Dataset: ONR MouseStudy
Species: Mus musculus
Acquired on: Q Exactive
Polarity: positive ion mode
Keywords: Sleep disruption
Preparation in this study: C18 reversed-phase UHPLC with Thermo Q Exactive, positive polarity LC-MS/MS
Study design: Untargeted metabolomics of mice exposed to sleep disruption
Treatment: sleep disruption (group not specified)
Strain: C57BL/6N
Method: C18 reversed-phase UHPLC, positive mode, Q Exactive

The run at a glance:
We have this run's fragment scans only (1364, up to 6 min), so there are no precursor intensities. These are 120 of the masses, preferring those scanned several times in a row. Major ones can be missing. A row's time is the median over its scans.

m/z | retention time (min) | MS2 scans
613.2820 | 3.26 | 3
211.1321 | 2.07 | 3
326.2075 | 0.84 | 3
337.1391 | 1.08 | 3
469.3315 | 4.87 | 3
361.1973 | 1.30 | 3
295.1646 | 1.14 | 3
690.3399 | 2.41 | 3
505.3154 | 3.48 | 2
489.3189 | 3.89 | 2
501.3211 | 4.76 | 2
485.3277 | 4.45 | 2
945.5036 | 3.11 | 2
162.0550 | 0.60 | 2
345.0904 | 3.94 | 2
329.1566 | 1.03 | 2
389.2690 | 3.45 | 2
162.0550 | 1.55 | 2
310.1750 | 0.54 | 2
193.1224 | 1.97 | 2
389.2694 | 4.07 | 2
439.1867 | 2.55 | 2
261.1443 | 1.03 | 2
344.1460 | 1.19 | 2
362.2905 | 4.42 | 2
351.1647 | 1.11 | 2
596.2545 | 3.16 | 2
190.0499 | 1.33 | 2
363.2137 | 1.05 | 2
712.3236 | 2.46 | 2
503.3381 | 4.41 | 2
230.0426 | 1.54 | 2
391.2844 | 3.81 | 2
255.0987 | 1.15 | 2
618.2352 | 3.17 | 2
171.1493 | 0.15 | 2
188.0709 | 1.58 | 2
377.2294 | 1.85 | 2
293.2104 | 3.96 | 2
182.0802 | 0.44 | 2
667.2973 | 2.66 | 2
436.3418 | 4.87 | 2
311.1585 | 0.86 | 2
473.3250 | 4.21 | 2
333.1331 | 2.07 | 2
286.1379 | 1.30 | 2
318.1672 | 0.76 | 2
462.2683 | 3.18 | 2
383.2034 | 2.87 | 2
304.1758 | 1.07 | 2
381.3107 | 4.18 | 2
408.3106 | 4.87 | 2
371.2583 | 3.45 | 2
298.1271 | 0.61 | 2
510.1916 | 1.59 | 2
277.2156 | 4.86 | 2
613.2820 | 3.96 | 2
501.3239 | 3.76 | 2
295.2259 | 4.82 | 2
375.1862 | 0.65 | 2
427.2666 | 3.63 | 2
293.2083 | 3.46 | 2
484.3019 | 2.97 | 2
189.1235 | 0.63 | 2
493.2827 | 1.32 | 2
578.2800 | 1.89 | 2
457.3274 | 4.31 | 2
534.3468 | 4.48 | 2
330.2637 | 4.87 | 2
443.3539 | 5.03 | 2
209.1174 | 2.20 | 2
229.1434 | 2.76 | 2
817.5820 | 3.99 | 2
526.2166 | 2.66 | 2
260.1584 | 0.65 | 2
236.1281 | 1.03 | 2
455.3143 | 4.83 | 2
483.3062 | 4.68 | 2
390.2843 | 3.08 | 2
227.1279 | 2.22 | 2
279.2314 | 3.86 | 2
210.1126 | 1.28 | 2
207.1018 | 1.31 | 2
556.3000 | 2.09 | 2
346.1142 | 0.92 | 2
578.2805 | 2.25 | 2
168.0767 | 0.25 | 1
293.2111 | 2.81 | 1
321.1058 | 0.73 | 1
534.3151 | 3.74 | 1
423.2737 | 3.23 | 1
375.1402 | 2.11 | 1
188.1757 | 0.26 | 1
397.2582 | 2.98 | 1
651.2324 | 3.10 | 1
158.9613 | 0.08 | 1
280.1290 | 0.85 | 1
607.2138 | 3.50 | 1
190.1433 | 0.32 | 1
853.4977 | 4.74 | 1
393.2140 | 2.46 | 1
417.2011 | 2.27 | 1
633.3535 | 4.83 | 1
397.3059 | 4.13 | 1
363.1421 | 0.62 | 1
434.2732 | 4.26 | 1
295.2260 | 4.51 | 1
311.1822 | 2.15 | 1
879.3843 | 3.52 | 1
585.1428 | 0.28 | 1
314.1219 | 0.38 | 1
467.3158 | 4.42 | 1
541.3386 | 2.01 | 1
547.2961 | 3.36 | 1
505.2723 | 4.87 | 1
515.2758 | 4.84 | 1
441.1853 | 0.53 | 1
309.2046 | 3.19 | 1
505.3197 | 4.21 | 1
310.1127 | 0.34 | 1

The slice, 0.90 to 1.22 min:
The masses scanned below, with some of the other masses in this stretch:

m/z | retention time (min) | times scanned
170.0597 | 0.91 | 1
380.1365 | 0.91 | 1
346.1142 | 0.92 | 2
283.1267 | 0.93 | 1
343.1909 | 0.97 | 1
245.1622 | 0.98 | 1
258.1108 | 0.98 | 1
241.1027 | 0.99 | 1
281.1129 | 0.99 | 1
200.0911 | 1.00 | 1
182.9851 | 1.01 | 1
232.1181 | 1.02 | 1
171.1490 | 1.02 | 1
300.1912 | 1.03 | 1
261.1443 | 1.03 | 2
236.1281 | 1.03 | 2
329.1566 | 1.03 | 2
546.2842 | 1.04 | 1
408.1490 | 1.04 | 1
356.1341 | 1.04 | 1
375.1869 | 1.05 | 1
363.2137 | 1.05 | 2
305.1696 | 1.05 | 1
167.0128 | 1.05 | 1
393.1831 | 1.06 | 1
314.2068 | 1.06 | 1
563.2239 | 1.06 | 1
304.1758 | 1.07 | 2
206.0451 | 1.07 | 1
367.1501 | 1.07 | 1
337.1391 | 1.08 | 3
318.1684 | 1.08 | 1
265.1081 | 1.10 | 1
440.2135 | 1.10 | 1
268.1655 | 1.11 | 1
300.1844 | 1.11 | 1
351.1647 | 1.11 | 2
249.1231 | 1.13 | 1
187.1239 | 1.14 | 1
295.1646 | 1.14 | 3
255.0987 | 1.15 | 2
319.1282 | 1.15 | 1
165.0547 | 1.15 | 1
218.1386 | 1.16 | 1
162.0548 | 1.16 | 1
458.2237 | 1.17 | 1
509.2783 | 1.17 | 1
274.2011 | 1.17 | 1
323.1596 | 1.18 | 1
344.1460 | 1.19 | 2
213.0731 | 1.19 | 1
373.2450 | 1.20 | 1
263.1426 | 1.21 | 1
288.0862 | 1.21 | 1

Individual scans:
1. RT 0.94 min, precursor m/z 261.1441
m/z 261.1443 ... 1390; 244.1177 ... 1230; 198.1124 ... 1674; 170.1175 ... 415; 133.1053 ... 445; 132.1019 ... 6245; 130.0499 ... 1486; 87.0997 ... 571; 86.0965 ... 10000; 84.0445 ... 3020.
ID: Putatively gamma-Glutamylleucine (C11H20N2O5, [M+H]+): CC(C)CC(NC(=O)CCC(N)C(=O)O)C(=O)O No standard was run, so an isomer is possible. (Carboxylic acids and derivatives).
Assigned peaks: 261.1443 = C11H21N2O5+ precursor; 244.1177 = C11H18NO5+ loss of NH3; 198.1124 = C10H16NO3+ loss of CH5NO2; 170.1175 = C9H16NO2+ loss of C2H5NO3; 132.1019 = C6H14NO2+; 130.0499 = C5H8NO3+; 86.0965 = C5H12N+; 84.0445 = C4H6NO+

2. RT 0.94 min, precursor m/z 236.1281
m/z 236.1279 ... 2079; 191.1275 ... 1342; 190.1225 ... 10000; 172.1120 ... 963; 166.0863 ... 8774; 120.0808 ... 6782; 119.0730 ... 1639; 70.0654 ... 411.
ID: Likely formula C13H17NO3 ([M+H]+, ion C13H18NO3+). Class: Carboxylic acids and derivatives.
Chance of each structure for C13H17NO3 [M+H]+: 2-(2-methylpropanoylamino)-3-phenylpropanoic acid, CC(C)C(=O)NC(Cc1ccccc1)C(=O)O (8%); CC(=O)C(C)NC(Cc1ccccc1)C(=O)O (in silico) (6%); Phe-C4:0, CCCC(=O)NC(Cc1ccccc1)C(=O)O (5%); none of these (81%)
Assigned peaks: 236.1279 = C13H18NO3+ precursor; 190.1225 = C12H16NO+ loss of CH2O2; 172.1120 = C12H14N+ loss of CH2O2 + H2O; 166.0863 = C9H12NO2+ loss of C4H6O; 120.0808 = C8H10N+; 119.0730 = C8H9N+•; 70.0654 = C4H8N+

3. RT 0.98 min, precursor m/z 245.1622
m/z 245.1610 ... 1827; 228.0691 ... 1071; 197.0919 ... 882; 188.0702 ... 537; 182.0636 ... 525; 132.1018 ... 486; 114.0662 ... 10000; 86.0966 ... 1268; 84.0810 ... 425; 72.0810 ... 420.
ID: Likely formula C10H20N4O3 ([M+H]+, ion C10H21N4O3+). Class: Carboxylic acids and derivatives.
Chance of each structure for C10H20N4O3 [M+H]+: CCC(C)C(NC(=O)CN(C)C(=N)N)C(=O)O (16%); CC(C)CC(NC(=O)CN(C)C(=N)N)C(=O)O (11%); none of these (73%)
Assigned peaks: 245.1610 = C10H21N4O3+ precursor; 132.1018 = C6H14NO2+; 114.0662 = C4H8N3O+; 86.0966 = C5H12N+; 84.0810 = C5H10N+; 72.0810 = C4H10N+

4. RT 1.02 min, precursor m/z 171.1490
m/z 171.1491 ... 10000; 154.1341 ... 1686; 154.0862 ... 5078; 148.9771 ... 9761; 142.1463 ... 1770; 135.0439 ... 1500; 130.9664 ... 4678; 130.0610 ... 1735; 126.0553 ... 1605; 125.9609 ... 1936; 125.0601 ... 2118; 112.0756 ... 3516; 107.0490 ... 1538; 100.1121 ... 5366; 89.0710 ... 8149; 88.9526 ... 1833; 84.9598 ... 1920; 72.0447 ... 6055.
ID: Likely formula C9H18N2O ([M+H]+, ion C9H19N2O+).

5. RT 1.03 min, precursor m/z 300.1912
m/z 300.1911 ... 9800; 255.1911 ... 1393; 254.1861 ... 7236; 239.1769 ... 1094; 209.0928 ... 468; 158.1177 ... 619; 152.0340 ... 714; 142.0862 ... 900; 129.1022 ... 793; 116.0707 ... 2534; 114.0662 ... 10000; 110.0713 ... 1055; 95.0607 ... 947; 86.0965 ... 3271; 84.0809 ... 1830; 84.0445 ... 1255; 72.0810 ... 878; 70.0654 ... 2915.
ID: Ion formula probably C14H26N3O4+. This scan alone may not settle the call.
Assigned peaks: 300.1911 = C14H26N3O4+ precursor; 254.1861 = C13H24N3O2+ loss of CH2O2; 158.1177 = C8H16NO2+; 152.0340 = C7H6NO3+; 142.0862 = C7H12NO2+; 129.1022 = C6H13N2O+; 114.0662 = C4H8N3O+; 110.0713 = C5H8N3+; 95.0607 = C5H7N2+; 86.0965 = C5H12N+; 84.0809 = C5H10N+; 84.0445 = C4H6NO+; 72.0810 = C4H10N+; 70.0654 = C4H8N+

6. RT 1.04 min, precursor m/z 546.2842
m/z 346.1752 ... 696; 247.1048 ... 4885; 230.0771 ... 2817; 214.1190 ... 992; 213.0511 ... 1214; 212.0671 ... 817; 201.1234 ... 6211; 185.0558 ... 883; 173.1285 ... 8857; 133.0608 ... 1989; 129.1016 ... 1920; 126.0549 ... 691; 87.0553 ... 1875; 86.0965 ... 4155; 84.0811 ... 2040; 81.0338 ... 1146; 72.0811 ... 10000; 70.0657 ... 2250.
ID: Likely formula C22H39N7O9 ([M+H]+, ion C22H40N7O9+). This scan alone may not settle the call.
Assigned peaks: 247.1048 = C8H15N4O5+; 230.0771 = C8H12N3O5+; 214.1190 = C9H16N3O3+; 201.1234 = C9H17N2O3+; 185.0558 = C7H9N2O4+; 173.1285 = C8H17N2O2+; 133.0608 = C4H9N2O3+; 129.1016 = C6H13N2O+; 126.0549 = C6H8NO2+; 87.0553 = C3H7N2O+; 86.0965 = C5H12N+; 84.0811 = C5H10N+; 81.0338 = C5H5O+; 72.0811 = C4H10N+; 70.0657 = C4H8N+

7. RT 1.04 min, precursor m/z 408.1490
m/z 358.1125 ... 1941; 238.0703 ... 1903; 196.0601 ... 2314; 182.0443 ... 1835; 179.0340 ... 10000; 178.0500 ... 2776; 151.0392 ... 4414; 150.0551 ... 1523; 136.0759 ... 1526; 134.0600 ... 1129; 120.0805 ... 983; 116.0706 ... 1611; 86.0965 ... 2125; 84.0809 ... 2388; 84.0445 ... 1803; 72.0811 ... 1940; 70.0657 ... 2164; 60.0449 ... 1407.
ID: Likely formula C16H25NO11 ([M+H]+, ion C16H26NO11+). Class: Organooxygen compounds.
Chance of each structure for C16H25NO11 [M+H]+: COC1(C(=O)O)CC(O)C(NC(C)=O)C(C(OC(C)=O)C(O)COC(C)=O)O1 (in silico) (8%); COC1(C(=O)O)CC(OC(C)=O)C(NC(C)=O)C(C(O)C(O)COC(C)=O)O1 (4%); none of these (88%)
Assigned peaks: 358.1125 = C15H20NO9+; 196.0601 = C9H10NO4+; 182.0443 = C8H8NO4+; 179.0340 = C9H7O4+; 178.0500 = C9H8NO3+; 151.0392 = C8H7O3+; 150.0551 = C8H8NO2+; 136.0759 = C8H10NO+; 134.0600 = C8H8NO+; 120.0805 = C8H10N+; 116.0706 = C5H10NO2+; 86.0965 = C5H12N+; 84.0809 = C5H10N+; 84.0445 = C4H6NO+; 72.0811 = C4H10N+; 70.0657 = C4H8N+; 60.0449 = C2H6NO+

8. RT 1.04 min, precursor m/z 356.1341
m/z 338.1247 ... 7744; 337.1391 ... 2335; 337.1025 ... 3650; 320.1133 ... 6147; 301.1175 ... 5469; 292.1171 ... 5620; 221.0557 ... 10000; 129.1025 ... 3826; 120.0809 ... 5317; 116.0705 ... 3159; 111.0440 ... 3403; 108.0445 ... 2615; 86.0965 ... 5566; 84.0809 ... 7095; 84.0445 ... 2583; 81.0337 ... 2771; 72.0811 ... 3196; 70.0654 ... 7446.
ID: Likely formula C16H21NO8 ([M+H]+, ion C16H22NO8+). This scan alone may not settle the call.
Assigned peaks: 338.1247 = C16H20NO7+ loss of H2O; 320.1133 = C16H18NO6+ loss of 2 H2O; 292.1171 = C15H18NO5+ loss of CH2O2 + H2O; 120.0809 = C8H10N+; 116.0705 = C5H10NO2+; 111.0440 = C6H7O2+; 108.0445 = C6H6NO+; 86.0965 = C5H12N+; 84.0809 = C5H10N+; 84.0445 = C4H6NO+; 81.0337 = C5H5O+; 72.0811 = C4H10N+; 70.0654 = C4H8N+

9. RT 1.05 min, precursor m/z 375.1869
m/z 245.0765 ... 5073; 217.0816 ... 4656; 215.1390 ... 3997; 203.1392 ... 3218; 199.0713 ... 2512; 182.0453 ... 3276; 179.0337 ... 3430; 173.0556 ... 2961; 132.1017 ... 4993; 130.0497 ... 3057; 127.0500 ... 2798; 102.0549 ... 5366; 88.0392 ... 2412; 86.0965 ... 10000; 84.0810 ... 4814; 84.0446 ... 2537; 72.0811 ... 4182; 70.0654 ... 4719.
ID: Likely formula C15H26N4O7 ([M+H]+, ion C15H27N4O7+).
Assigned peaks: 245.0765 = C9H13N2O6+; 217.0816 = C8H13N2O5+; 215.1390 = C10H19N2O3+; 203.1392 = C9H19N2O3+; 199.0713 = C8H11N2O4+; 182.0453 = C8H8NO4+; 179.0337 = C9H7O4+; 173.0556 = C6H9N2O4+; 132.1017 = C6H14NO2+; 130.0497 = C5H8NO3+; 127.0500 = C5H7N2O2+; 102.0549 = C4H8NO2+; 88.0392 = C3H6NO2+; 86.0965 = C5H12N+; 84.0810 = C5H10N+; 84.0446 = C4H6NO+; 72.0811 = C4H10N+; 70.0654 = C4H8N+

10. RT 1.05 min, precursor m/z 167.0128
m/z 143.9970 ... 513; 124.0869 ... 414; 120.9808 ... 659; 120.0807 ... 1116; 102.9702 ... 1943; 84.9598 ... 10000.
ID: Probably not a sample metabolite as such: calcium adduct ion, CaC5H7N2O2+.

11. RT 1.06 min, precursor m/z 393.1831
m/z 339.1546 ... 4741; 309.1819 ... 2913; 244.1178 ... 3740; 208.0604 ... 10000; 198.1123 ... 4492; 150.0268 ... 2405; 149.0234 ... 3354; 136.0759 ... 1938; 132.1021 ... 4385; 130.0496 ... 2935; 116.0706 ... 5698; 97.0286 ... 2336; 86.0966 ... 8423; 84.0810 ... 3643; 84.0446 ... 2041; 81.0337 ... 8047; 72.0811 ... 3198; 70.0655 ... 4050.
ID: Low-mass fragments fit 136.0759 C8H10NO+, 132.1021 C6H14NO2+, 130.0496 C5H8NO3+, 116.0706 C5H10NO2+, 97.0286 C5H5O2+, 86.0966 C5H12N+, 84.0810 C5H10N+, 84.0446 C4H6NO+, 81.0337 C5H5O+, 72.0811 C4H10N+, 70.0655 C4H8N+. Commonly read as 136.0759 (tyrosine immonium), 86.0966 (leucine or isoleucine immonium), 84.0810 (lysine or pipecolate immonium), though other structures fit. No confident formula. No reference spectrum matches.

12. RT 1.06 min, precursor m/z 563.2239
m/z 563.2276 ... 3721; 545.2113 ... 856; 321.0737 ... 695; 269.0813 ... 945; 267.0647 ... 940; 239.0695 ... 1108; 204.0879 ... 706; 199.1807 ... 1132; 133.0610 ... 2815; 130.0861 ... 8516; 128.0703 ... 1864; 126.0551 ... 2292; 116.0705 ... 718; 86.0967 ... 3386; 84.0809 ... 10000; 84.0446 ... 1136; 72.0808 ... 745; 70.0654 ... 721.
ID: Ion formula probably C27H35N2O11+. This scan alone may not settle the call.
Assigned peaks: 563.2276 = C27H35N2O11+ precursor; 545.2113 = C27H33N2O10+ loss of H2O; 269.0813 = C16H13O4+; 267.0647 = C16H11O4+; 239.0695 = C15H11O3+; 199.1807 = C11H23N2O+; 133.0610 = C4H9N2O3+; 130.0861 = C6H12NO2+; 128.0703 = C6H10NO2+; 126.0551 = C6H8NO2+; 116.0705 = C5H10NO2+; 86.0967 = C5H12N+; 84.0809 = C5H10N+; 84.0446 = C4H6NO+; 72.0808 = C4H10N+; 70.0654 = C4H8N+

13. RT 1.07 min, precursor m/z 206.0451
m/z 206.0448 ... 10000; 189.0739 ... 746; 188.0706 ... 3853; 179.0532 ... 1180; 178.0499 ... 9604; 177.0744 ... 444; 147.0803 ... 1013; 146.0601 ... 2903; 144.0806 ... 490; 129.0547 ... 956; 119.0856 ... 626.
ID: Likely xanthurenic acid, O=C(O)c1cc(O)c2cccc(O)c2n1 (C10H7NO4, [M+H]+). Class: Quinolines and derivatives.
Chance of each structure for C10H7NO4 [M+H]+: xanthurenic acid, O=C(O)c1cc(O)c2cccc(O)c2n1 (73%); none of these (27%)
Assigned peaks: 206.0448 = C10H8NO4+ precursor; 178.0499 = C9H8NO3+ loss of CO

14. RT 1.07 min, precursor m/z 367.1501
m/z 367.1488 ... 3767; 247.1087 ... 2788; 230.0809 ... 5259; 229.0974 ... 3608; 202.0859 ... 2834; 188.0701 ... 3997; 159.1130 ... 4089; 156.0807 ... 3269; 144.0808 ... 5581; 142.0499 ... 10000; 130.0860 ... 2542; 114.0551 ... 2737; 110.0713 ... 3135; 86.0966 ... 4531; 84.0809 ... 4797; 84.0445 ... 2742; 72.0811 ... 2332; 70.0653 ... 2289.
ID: Likely formula C17H22N2O7 ([M+H]+, ion C17H23N2O7+).
Assigned peaks: 367.1488 = C17H23N2O7+ precursor; 247.1087 = C13H15N2O3+; 230.0809 = C13H12NO3+; 229.0974 = C13H13N2O2+; 202.0859 = C12H12NO2+; 188.0701 = C11H10NO2+; 159.1130 = C7H15N2O2+; 156.0807 = C11H10N+; 144.0808 = C10H10N+; 142.0499 = C6H8NO3+; 130.0860 = C6H12NO2+; 114.0551 = C5H8NO2+; 86.0966 = C5H12N+; 84.0809 = C5H10N+; 84.0445 = C4H6NO+; 72.0811 = C4H10N+; 70.0653 = C4H8N+

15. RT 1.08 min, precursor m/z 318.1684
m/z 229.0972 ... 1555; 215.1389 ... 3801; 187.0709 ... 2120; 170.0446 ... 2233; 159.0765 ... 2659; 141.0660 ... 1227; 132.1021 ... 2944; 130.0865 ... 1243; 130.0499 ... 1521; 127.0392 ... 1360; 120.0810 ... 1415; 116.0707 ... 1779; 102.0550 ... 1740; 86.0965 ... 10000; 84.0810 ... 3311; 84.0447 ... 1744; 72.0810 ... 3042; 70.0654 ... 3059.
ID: Low-mass fragments fit 141.0660 C6H9N2O2+, 132.1021 C6H14NO2+, 130.0865 C6H12NO2+, 130.0499 C5H8NO3+, 127.0392 C6H7O3+, 120.0810 C8H10N+, 116.0707 C5H10NO2+, 102.0550 C4H8NO2+, 86.0965 C5H12N+, 84.0810 C5H10N+, 84.0447 C4H6NO+, 72.0810 C4H10N+, 70.0654 C4H8N+. Commonly read as 86.0965 (leucine or isoleucine immonium), 84.0810 (lysine or pipecolate immonium), 84.0447 (glutamate or glutamine fragment), though other structures fit. No confident formula. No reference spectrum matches.

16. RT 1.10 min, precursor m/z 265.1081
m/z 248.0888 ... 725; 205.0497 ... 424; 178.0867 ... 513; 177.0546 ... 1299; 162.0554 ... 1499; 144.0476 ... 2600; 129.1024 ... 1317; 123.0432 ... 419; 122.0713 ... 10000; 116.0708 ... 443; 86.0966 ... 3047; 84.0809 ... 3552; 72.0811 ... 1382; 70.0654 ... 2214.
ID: Low-mass fragments fit 129.1024 C6H13N2O+, 86.0966 C5H12N+, 84.0809 C5H10N+, 72.0811 C4H10N+, 70.0654 C4H8N+. Commonly read as 86.0966 (leucine or isoleucine immonium), 84.0809 (lysine or pipecolate immonium), 70.0654 (proline immonium), though other structures fit. Candidate ion formulas, none certain: C15H13N4O+ 0.68. Top candidate: [M+H]+ of C15H12N4O. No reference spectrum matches.

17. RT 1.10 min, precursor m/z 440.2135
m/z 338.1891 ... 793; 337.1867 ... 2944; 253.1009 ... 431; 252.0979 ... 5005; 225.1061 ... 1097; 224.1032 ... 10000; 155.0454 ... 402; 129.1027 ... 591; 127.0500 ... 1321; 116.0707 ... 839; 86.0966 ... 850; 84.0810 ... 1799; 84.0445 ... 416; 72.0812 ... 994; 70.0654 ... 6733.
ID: The ion is C19H30N5O7+. This ion alone may not settle the call.
Assigned peaks: 337.1867 = C16H25N4O4+; 252.0979 = C11H14N3O4+; 224.1032 = C10H14N3O3+; 155.0454 = C6H7N2O3+; 129.1027 = C6H13N2O+; 127.0500 = C5H7N2O2+; 116.0707 = C5H10NO2+; 86.0966 = C5H12N+; 84.0810 = C5H10N+; 84.0445 = C4H6NO+; 72.0812 = C4H10N+; 70.0654 = C4H8N+

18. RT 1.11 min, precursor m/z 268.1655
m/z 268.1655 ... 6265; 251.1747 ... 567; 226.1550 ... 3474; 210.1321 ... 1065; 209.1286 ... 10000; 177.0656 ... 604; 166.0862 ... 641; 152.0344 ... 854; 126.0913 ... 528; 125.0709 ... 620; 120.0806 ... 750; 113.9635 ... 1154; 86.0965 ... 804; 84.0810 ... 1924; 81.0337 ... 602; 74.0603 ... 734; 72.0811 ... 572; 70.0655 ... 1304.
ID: Ion formula probably C13H22N3O3+.
Assigned peaks: 268.1655 = C13H22N3O3+ precursor; 226.1550 = C11H20N3O2+ loss of C2H2O; 209.1286 = C11H17N2O2+ loss of C2H5NO; 166.0862 = C9H12NO2+; 152.0344 = C7H6NO3+; 126.0913 = C7H12NO+; 125.0709 = C6H9N2O+; 120.0806 = C8H10N+; 86.0965 = C5H12N+; 84.0810 = C5H10N+; 81.0337 = C5H5O+; 74.0603 = C3H8NO+; 72.0811 = C4H10N+; 70.0655 = C4H8N+

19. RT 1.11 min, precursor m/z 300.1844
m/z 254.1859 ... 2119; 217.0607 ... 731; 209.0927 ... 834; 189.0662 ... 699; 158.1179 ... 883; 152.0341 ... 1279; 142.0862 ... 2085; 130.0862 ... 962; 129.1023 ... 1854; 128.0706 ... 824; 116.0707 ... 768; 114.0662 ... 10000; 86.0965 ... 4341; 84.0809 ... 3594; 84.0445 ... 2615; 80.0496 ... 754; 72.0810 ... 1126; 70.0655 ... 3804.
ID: Low-mass fragments fit 86.0965 C5H12N+, 84.0809 C5H10N+, 84.0445 C4H6NO+, 80.0496 C5H6N+, 72.0810 C4H10N+, 70.0655 C4H8N+. Commonly read as 86.0965 (leucine or isoleucine immonium), 84.0809 (lysine or pipecolate immonium), 84.0445 (glutamate or glutamine fragment), though other structures fit. No confident formula. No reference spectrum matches.

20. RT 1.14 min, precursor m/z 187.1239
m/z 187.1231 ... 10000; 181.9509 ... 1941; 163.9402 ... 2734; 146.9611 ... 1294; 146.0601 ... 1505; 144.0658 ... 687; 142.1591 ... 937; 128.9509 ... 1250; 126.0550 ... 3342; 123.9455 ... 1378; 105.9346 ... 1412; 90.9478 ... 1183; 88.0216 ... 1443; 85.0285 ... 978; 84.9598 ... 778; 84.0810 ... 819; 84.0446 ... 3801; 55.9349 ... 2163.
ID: Ion formula probably C12H15N2+. This spectrum alone may not be enough to confirm it. Some main peaks are unassigned, so the spectrum may be mixed.

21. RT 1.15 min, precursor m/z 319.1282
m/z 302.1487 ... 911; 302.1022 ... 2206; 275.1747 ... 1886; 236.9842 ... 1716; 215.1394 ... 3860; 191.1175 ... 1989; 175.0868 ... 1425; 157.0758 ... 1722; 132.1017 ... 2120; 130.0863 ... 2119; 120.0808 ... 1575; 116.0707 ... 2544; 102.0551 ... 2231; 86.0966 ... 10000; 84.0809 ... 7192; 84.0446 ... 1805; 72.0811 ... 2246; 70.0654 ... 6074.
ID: Ion formula probably C16H19N2O5+.
Assigned peaks: 302.1022 = C16H16NO5+ loss of NH3; 191.1175 = C11H15N2O+; 175.0868 = C10H11N2O+; 157.0758 = C10H9N2+; 132.1017 = C6H14NO2+; 130.0863 = C6H12NO2+; 120.0808 = C8H10N+; 116.0707 = C5H10NO2+; 102.0551 = C4H8NO2+; 86.0966 = C5H12N+; 84.0809 = C5H10N+; 84.0446 = C4H6NO+; 72.0811 = C4H10N+; 70.0654 = C4H8N+

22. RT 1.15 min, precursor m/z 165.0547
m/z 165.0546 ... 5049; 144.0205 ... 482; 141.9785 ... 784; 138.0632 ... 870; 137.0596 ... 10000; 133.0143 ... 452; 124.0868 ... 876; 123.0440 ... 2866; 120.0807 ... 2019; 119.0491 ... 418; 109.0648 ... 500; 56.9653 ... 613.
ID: Mass differences fit CO to 137.0596, C2H2O to 123.0440. Candidate ion formulas, none certain: C9H9O3+ 0.94. Under C9H9O3+: fragment formulas: 137.0596 C8H9O2+, 123.0440 C7H7O2+, 119.0491 C8H7O+, 109.0648 C7H9O+. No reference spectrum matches.

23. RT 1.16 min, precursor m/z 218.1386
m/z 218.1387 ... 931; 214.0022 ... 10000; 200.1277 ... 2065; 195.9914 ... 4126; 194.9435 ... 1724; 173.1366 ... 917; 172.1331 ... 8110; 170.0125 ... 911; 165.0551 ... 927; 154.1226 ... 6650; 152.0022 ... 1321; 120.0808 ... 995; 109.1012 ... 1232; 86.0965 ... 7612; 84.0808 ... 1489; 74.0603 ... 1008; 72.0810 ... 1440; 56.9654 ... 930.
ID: The ion is C10H20NO4+. Class: Carboxylic acids and derivatives.
Assigned peaks: 218.1387 = C10H20NO4+ precursor; 200.1277 = C10H18NO3+ loss of H2O; 172.1331 = C9H18NO2+ loss of CH2O2; 154.1226 = C9H16NO+ loss of CH2O2 + H2O; 120.0808 = C8H10N+; 109.1012 = C8H13+; 86.0965 = C5H12N+; 84.0808 = C5H10N+; 74.0603 = C3H8NO+; 72.0810 = C4H10N+

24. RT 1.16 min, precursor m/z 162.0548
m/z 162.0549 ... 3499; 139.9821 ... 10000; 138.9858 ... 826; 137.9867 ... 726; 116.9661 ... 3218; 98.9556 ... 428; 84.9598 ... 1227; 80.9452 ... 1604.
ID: Probably not a sample metabolite as such: magnesium adduct ion, MgC3H12N3OS+.

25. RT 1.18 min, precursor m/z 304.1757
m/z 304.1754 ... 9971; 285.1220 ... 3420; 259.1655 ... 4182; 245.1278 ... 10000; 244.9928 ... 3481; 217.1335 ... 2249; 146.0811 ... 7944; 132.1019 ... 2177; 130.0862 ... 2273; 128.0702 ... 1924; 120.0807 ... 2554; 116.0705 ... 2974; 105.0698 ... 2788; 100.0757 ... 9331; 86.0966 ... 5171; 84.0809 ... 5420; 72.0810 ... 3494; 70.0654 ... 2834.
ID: Likely formula C15H21N5O2 ([M+H]+, ion C15H22N5O2+).
Assigned peaks: 304.1754 = C15H22N5O2+ precursor; 245.1278 = C14H17N2O2+ loss of CH5N3; 217.1335 = C13H17N2O+ loss of C2H5N3O; 132.1019 = C6H14NO2+; 130.0862 = C6H12NO2+; 128.0702 = C6H10NO2+; 120.0807 = C8H10N+; 116.0705 = C5H10NO2+; 105.0698 = C8H9+; 100.0757 = C5H10NO+; 86.0966 = C5H12N+; 84.0809 = C5H10N+; 72.0810 = C4H10N+; 70.0654 = C4H8N+

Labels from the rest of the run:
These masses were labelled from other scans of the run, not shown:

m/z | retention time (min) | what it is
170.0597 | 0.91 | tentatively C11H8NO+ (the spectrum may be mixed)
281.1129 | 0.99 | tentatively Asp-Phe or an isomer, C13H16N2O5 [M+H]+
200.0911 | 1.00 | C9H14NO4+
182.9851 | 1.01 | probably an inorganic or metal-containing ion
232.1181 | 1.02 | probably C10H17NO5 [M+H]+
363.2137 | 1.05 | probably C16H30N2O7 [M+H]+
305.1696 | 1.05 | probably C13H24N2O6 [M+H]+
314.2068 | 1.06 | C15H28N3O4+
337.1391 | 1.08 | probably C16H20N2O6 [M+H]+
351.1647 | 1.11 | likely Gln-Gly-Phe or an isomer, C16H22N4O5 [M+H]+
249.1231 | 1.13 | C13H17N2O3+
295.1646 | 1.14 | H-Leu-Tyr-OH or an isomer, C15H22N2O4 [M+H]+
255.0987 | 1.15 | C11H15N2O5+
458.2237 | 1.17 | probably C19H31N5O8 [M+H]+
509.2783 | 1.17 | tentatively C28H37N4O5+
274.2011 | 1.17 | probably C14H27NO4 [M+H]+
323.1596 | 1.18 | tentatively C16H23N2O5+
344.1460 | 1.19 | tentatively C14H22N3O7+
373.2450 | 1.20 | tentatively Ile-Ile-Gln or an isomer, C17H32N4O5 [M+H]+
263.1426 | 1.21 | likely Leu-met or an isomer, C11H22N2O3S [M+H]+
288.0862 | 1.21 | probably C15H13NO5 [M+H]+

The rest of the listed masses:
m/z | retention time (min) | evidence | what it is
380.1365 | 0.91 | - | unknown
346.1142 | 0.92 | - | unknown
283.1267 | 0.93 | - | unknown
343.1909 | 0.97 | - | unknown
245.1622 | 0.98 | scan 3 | probably C10H20N4O3 [M+H]+
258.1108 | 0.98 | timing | probably [M+Na]+ of the molecule that gives 236.1281 (C13H17NO3)
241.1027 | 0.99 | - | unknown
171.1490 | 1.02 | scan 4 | probably C9H18N2O [M+H]+
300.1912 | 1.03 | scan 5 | tentatively C14H26N3O4+
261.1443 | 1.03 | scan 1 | putatively gamma-Glutamylleucine or an isomer, C11H20N2O5 [M+H]+
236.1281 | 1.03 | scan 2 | probably C13H17NO3 [M+H]+
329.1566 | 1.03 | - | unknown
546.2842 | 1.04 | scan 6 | probably C22H39N7O9 [M+H]+
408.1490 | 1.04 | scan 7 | probably C16H25NO11 [M+H]+
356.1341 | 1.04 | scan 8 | probably C16H21NO8 [M+H]+
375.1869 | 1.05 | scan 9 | probably C15H26N4O7 [M+H]+
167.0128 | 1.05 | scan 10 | probably a calcium adduct ion
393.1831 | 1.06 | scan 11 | unknown
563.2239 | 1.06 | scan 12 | tentatively C27H35N2O11+
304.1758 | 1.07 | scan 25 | probably C15H21N5O2 [M+H]+
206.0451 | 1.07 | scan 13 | likely xanthurenic acid, C10H7NO4 [M+H]+
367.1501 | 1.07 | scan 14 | probably C17H22N2O7 [M+H]+
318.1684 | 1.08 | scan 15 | unknown
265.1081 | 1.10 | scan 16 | unknown
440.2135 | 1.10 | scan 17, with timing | probably [M+H-H2O]+ of the molecule that gives 458.2237 (C19H31N5O8)
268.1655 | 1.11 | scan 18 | tentatively C13H22N3O3+
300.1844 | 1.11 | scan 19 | unknown
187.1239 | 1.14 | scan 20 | tentatively C12H15N2+ (the spectrum may be mixed)
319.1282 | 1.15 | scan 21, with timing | probably [M+H-H2O]+ of the molecule that gives 337.1391 (C16H20N2O6)
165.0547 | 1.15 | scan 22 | unknown
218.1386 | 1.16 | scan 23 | C10H20NO4+
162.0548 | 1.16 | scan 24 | probably a magnesium adduct ion
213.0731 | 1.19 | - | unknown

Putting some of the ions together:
- At 1.03 min, 2 masses probably come from one molecule, C13H17NO3: 236.1281 [M+H]+ and 258.1108 [M+Na]+.
- At 1.08 min, 2 masses probably come from one molecule, C16H20N2O6: 337.1391 [M+H]+ and 319.1282 [M+H-H2O]+.
- At 1.17 min, 2 masses probably come from one molecule, C19H31N5O8: 458.2237 [M+H]+ and 440.2135 [M+H-H2O]+.